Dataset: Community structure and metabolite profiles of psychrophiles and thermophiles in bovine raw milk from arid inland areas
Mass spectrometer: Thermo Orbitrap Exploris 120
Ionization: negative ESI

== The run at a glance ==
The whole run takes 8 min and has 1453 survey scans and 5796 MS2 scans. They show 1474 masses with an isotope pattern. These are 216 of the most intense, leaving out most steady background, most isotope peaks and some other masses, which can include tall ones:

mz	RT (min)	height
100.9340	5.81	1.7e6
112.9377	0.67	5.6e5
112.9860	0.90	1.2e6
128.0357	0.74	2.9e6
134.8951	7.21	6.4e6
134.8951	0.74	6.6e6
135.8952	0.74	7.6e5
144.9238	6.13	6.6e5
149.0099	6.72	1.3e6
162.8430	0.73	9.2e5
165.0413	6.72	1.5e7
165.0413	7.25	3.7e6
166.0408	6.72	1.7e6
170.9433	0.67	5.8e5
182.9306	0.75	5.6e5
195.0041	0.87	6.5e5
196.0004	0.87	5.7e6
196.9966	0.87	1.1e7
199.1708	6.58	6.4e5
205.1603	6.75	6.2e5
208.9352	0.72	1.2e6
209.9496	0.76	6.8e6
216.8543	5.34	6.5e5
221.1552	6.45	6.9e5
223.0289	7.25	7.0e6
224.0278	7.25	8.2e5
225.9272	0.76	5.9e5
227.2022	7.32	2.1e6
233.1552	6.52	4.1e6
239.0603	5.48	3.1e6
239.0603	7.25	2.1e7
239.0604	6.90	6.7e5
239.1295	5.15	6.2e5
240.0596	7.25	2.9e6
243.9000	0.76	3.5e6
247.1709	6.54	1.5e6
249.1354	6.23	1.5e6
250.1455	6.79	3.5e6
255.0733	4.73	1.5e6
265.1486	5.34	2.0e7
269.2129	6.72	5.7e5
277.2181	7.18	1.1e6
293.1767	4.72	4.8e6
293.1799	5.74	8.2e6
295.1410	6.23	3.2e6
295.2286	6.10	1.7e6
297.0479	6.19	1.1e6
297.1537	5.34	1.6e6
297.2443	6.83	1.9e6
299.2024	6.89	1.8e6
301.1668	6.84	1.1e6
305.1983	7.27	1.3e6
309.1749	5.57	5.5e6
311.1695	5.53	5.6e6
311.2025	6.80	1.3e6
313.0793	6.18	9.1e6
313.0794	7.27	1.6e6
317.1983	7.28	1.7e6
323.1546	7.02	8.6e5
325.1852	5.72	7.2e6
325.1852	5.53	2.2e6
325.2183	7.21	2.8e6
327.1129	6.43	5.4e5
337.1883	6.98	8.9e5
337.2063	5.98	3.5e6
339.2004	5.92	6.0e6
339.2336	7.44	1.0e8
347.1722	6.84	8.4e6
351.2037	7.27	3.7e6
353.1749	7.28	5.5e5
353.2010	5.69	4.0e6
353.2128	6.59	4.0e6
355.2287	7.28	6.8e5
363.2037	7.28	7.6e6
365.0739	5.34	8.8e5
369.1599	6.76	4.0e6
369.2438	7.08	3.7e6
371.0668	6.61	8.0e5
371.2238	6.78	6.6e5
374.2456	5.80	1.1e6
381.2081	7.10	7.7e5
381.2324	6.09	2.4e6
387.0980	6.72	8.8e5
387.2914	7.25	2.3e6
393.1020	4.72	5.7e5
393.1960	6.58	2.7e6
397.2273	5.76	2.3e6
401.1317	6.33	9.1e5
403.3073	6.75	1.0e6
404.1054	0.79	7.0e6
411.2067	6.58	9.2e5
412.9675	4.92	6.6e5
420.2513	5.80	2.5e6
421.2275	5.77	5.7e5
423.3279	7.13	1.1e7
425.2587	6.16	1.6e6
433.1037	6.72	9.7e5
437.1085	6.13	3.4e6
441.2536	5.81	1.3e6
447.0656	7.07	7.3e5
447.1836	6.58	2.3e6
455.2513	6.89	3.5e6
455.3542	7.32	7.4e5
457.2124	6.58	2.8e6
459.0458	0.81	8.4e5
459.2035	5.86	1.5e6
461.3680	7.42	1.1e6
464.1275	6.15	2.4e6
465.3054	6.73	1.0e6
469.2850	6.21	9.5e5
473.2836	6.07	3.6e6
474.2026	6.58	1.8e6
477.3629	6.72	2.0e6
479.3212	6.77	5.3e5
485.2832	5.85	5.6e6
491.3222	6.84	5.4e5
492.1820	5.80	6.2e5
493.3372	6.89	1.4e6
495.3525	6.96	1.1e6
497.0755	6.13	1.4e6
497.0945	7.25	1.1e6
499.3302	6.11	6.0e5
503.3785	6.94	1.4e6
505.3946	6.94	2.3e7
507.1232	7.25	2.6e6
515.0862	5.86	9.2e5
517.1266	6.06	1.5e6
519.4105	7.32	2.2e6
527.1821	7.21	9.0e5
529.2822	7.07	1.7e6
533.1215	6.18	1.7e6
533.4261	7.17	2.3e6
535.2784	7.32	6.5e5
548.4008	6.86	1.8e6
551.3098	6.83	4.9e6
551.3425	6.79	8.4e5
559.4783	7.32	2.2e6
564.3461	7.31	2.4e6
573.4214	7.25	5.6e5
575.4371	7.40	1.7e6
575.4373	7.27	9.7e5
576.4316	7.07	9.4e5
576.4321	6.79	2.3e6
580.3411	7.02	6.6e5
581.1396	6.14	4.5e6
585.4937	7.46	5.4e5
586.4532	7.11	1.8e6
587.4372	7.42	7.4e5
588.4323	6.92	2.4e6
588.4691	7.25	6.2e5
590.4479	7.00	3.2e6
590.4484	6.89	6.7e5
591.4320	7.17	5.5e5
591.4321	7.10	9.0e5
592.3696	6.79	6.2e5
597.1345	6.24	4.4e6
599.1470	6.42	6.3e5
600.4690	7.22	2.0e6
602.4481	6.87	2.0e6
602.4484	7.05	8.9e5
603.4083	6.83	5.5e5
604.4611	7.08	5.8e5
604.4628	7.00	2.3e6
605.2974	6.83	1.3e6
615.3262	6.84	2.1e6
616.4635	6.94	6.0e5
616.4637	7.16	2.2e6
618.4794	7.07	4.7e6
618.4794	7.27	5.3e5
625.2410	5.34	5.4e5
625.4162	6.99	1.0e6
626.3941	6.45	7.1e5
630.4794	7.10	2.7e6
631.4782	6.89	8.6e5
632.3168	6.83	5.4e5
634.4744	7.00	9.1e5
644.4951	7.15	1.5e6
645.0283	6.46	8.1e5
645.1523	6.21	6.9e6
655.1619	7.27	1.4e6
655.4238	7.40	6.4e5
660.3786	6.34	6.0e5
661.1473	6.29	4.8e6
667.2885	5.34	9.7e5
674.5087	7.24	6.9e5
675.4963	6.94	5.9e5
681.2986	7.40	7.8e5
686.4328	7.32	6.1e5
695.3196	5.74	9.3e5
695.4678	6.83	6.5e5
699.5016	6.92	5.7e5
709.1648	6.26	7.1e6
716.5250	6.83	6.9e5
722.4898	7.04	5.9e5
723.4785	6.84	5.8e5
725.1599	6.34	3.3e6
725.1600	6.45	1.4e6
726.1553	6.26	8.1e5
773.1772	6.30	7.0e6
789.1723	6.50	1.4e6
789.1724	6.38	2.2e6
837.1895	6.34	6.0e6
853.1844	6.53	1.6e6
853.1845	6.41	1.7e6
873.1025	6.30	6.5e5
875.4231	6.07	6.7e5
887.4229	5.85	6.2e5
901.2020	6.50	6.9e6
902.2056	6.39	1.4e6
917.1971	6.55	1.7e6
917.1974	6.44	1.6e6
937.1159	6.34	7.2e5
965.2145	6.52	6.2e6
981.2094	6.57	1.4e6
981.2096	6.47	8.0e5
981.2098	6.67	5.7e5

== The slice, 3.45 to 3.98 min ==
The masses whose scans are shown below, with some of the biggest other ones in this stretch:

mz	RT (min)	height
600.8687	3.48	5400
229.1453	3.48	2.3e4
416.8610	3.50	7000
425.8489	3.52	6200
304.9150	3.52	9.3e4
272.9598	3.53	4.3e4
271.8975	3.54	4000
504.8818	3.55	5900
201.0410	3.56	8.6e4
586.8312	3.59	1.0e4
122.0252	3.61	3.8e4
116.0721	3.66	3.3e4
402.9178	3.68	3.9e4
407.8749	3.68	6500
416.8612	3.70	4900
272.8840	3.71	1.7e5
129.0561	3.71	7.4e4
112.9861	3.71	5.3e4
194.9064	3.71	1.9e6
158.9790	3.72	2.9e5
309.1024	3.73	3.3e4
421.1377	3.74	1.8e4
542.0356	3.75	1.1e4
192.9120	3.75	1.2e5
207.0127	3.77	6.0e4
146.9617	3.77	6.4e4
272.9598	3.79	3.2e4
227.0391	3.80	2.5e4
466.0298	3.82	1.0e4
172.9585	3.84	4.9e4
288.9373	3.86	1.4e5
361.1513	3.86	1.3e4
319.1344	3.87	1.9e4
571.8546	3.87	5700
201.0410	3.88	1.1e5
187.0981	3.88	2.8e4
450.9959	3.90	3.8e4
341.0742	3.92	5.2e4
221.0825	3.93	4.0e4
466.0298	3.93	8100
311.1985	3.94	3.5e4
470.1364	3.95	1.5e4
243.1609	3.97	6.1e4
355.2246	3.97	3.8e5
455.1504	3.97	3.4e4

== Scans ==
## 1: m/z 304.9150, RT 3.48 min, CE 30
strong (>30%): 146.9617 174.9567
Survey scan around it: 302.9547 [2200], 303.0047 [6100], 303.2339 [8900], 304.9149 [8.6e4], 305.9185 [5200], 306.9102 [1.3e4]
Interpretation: Reads as inorganic or metal-containing ion. A better scan would help confirm this.

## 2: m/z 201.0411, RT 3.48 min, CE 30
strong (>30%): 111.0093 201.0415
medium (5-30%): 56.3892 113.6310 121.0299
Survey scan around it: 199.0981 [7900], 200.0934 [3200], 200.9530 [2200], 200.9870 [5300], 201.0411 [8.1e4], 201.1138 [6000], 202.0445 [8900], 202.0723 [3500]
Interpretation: C8H9O6-; most likely C8H10O6 as [M-H]-. No structure assigned.
Peaks:
- 201.0415: C8H9O6- precursor
- 121.0299: C7H5O2- (CH4O4 lost)
- 111.0093: C5H3O3- (C3H6O3 lost)

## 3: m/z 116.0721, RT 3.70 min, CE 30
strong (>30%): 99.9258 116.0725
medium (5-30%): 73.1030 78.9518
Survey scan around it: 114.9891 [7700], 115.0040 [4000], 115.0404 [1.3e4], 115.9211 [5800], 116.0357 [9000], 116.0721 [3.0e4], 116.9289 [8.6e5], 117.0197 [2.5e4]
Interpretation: Composition C5H10NO2-; not identified further.

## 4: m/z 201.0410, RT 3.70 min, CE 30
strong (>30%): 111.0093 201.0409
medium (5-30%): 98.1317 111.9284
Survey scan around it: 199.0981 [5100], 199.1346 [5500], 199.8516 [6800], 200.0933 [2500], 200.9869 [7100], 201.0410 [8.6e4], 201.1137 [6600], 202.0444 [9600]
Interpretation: C8H9O6-; most likely C8H10O6 as [M-H]-. No structure assigned.
Possible structures for C8H10O6 [M-H]- (probability):
- ethyl 5-(dioxiran-3-yl)-3,5-dioxopentanoate, CCOC(=O)CC(=O)CC(=O)C1OO1: 0.18
- Ethyl aconitate, CCOC(=O)C=C(CC(=O)O)C(=O)O: 0.08
- other: 0.74
Peaks:
- 201.0409: C8H9O6- precursor
- 111.0093: C5H3O3- (C3H6O3 lost)

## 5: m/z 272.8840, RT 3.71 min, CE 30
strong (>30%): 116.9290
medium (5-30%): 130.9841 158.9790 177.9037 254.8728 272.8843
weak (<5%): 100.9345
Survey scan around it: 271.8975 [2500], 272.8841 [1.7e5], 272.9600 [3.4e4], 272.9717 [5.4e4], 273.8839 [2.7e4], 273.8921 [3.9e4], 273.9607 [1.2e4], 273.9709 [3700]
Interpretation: Reads as inorganic or metal-containing ion.

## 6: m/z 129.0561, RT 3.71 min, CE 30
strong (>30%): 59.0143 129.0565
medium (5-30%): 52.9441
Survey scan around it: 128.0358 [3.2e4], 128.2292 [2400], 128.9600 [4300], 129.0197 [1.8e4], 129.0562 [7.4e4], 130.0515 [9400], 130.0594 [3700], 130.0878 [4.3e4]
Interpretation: Composition C6H9O3-; not identified further. A better scan would help confirm this.
Peaks:
- 129.0565: C6H9O3- precursor
- 59.0143: C2H3O2- (C4H6O lost)

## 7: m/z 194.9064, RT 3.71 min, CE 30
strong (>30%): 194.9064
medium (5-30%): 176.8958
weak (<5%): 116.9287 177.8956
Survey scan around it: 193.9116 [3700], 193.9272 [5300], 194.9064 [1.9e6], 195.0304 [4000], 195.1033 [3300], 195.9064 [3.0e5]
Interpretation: Reads as inorganic or metal-containing ion.

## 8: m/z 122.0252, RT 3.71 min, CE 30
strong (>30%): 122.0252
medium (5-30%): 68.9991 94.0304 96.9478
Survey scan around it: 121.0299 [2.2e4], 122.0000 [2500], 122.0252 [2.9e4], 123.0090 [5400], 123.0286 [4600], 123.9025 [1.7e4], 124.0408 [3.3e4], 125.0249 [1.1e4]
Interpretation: C6H4NO2-; most likely C6H5NO2 as [M-H]-. No structure assigned.
Possible structures for C6H5NO2 [M-H]- (probability):
- 5-iminocyclohex-3-ene-1,2-dione, N=C1C=CC(=O)C(=O)C1: 0.18
- 1,4-oxazepine-2-carbaldehyde, O=CC1=CN=CC=CO1: 0.05
- 2-methylpyridine-3,4-dione, CC1=NC=CC(=O)C1=O: 0.03
- other: 0.74
Peaks:
- 122.0252: C6H4NO2- precursor
- 94.0304: C5H4NO- (CO lost)
- 68.9991: C3HO2- (C3H3N lost)

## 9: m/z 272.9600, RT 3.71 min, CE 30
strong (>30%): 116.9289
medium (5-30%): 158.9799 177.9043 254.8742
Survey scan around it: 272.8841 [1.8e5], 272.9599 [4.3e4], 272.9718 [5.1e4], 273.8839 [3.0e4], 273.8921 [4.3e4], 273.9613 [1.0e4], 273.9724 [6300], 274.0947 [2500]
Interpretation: Reads as inorganic or metal-containing ion. The spectrum may be mixed.

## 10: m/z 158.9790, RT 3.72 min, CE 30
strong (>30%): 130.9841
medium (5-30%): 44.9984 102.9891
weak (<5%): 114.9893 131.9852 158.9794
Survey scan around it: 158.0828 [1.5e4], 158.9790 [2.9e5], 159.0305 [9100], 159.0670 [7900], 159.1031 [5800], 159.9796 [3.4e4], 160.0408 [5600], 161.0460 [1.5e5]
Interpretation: Probably not a sample metabolite as such: magnesium adduct ion, MgC3H3O6-.

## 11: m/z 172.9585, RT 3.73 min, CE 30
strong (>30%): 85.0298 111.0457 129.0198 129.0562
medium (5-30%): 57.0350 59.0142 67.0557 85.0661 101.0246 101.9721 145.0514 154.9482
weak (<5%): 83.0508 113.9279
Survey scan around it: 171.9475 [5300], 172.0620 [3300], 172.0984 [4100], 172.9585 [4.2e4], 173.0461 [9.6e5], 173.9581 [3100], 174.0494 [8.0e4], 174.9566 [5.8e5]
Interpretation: Not annotated. The spectrum may be mixed.

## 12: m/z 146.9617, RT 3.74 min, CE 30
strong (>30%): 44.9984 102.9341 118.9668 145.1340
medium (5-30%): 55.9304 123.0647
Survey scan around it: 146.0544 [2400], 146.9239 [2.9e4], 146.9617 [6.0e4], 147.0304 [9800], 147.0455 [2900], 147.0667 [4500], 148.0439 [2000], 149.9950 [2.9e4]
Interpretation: Reads as inorganic or metal-containing ion. A better scan would help confirm this.

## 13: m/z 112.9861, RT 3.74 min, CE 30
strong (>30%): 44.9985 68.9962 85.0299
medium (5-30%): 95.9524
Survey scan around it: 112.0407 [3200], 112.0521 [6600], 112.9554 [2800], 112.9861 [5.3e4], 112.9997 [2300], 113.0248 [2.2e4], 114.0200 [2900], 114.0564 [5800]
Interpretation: Composition C2F3O2-; not identified further. Some main peaks are unassigned, so the spectrum may be mixed.

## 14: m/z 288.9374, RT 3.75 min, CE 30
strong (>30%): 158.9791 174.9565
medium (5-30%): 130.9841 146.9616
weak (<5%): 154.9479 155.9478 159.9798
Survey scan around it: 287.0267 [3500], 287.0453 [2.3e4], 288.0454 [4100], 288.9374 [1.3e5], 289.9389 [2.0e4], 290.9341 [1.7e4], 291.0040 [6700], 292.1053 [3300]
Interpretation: Reads as inorganic or metal-containing ion.

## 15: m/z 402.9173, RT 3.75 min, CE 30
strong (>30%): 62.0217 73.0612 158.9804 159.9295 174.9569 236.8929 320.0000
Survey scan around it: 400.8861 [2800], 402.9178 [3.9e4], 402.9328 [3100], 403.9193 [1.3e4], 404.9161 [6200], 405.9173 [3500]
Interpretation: Reads as inorganic or metal-containing ion.

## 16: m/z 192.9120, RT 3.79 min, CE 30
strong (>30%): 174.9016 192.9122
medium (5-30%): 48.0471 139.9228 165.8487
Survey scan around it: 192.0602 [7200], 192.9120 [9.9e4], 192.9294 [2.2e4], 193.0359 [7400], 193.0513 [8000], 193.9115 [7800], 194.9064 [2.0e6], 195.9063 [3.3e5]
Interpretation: Reads as inorganic or metal-containing ion.

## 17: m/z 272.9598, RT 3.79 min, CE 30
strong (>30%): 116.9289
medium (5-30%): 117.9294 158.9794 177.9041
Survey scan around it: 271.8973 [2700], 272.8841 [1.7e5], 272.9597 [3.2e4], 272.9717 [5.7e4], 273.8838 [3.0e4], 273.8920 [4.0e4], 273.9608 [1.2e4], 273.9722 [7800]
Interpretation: Reads as inorganic or metal-containing ion. The spectrum may be mixed.

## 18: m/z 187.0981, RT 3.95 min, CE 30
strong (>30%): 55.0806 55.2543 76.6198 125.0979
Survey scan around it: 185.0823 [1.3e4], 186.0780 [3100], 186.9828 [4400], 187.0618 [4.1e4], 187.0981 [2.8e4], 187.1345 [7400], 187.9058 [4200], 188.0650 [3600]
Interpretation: Composition C9H15O4-; not identified further. A better scan would help confirm this. Some main peaks are unassigned, so the spectrum may be mixed. The spectrum may be mixed.

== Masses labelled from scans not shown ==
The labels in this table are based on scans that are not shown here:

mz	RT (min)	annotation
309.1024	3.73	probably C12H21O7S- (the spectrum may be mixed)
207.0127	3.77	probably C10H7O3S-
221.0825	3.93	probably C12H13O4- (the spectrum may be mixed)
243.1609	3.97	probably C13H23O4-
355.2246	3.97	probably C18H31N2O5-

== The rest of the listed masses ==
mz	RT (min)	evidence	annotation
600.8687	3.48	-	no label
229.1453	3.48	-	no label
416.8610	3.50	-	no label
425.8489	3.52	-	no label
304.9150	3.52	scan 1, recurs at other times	probably an inorganic or metal-containing ion (perhaps background, or a peak's tail)
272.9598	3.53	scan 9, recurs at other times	probably an inorganic or metal-containing ion (perhaps background, or a peak's tail)
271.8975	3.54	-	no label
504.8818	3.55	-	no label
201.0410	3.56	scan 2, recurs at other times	probably C8H10O6 [M-H]- (perhaps background, or a peak's tail)
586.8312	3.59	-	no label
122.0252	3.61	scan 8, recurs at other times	probably C6H5NO2 [M-H]- (perhaps background, or a peak's tail)
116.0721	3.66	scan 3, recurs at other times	probably C5H10NO2- (perhaps background, or a peak's tail)
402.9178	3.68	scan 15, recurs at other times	probably an inorganic or metal-containing ion (perhaps background, or a peak's tail)
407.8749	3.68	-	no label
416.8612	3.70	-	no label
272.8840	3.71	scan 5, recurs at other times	probably an inorganic or metal-containing ion (perhaps background, or a peak's tail)
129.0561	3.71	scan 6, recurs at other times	probably C6H9O3- (perhaps background, or a peak's tail)
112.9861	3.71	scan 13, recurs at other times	probably C2F3O2- (the spectrum may be mixed) (perhaps background, or a peak's tail)
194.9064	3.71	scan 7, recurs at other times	probably an inorganic or metal-containing ion (perhaps background, or a peak's tail)
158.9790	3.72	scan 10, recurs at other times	probably a magnesium adduct ion (perhaps background, or a peak's tail)
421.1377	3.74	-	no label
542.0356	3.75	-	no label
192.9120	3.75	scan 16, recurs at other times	probably an inorganic or metal-containing ion (perhaps background, or a peak's tail)
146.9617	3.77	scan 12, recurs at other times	probably an inorganic or metal-containing ion (perhaps background, or a peak's tail)
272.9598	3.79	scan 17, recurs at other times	probably an inorganic or metal-containing ion (perhaps background, or a peak's tail)
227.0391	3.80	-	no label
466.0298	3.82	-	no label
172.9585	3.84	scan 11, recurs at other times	no label (perhaps background, or a peak's tail)
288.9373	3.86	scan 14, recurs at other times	probably an inorganic or metal-containing ion (perhaps background, or a peak's tail)
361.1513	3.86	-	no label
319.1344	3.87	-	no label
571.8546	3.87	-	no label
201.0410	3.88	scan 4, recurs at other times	probably C8H10O6 [M-H]- (perhaps background, or a peak's tail)
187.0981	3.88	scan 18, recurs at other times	probably C9H15O4- (the spectrum may be mixed) (perhaps background, or a peak's tail)
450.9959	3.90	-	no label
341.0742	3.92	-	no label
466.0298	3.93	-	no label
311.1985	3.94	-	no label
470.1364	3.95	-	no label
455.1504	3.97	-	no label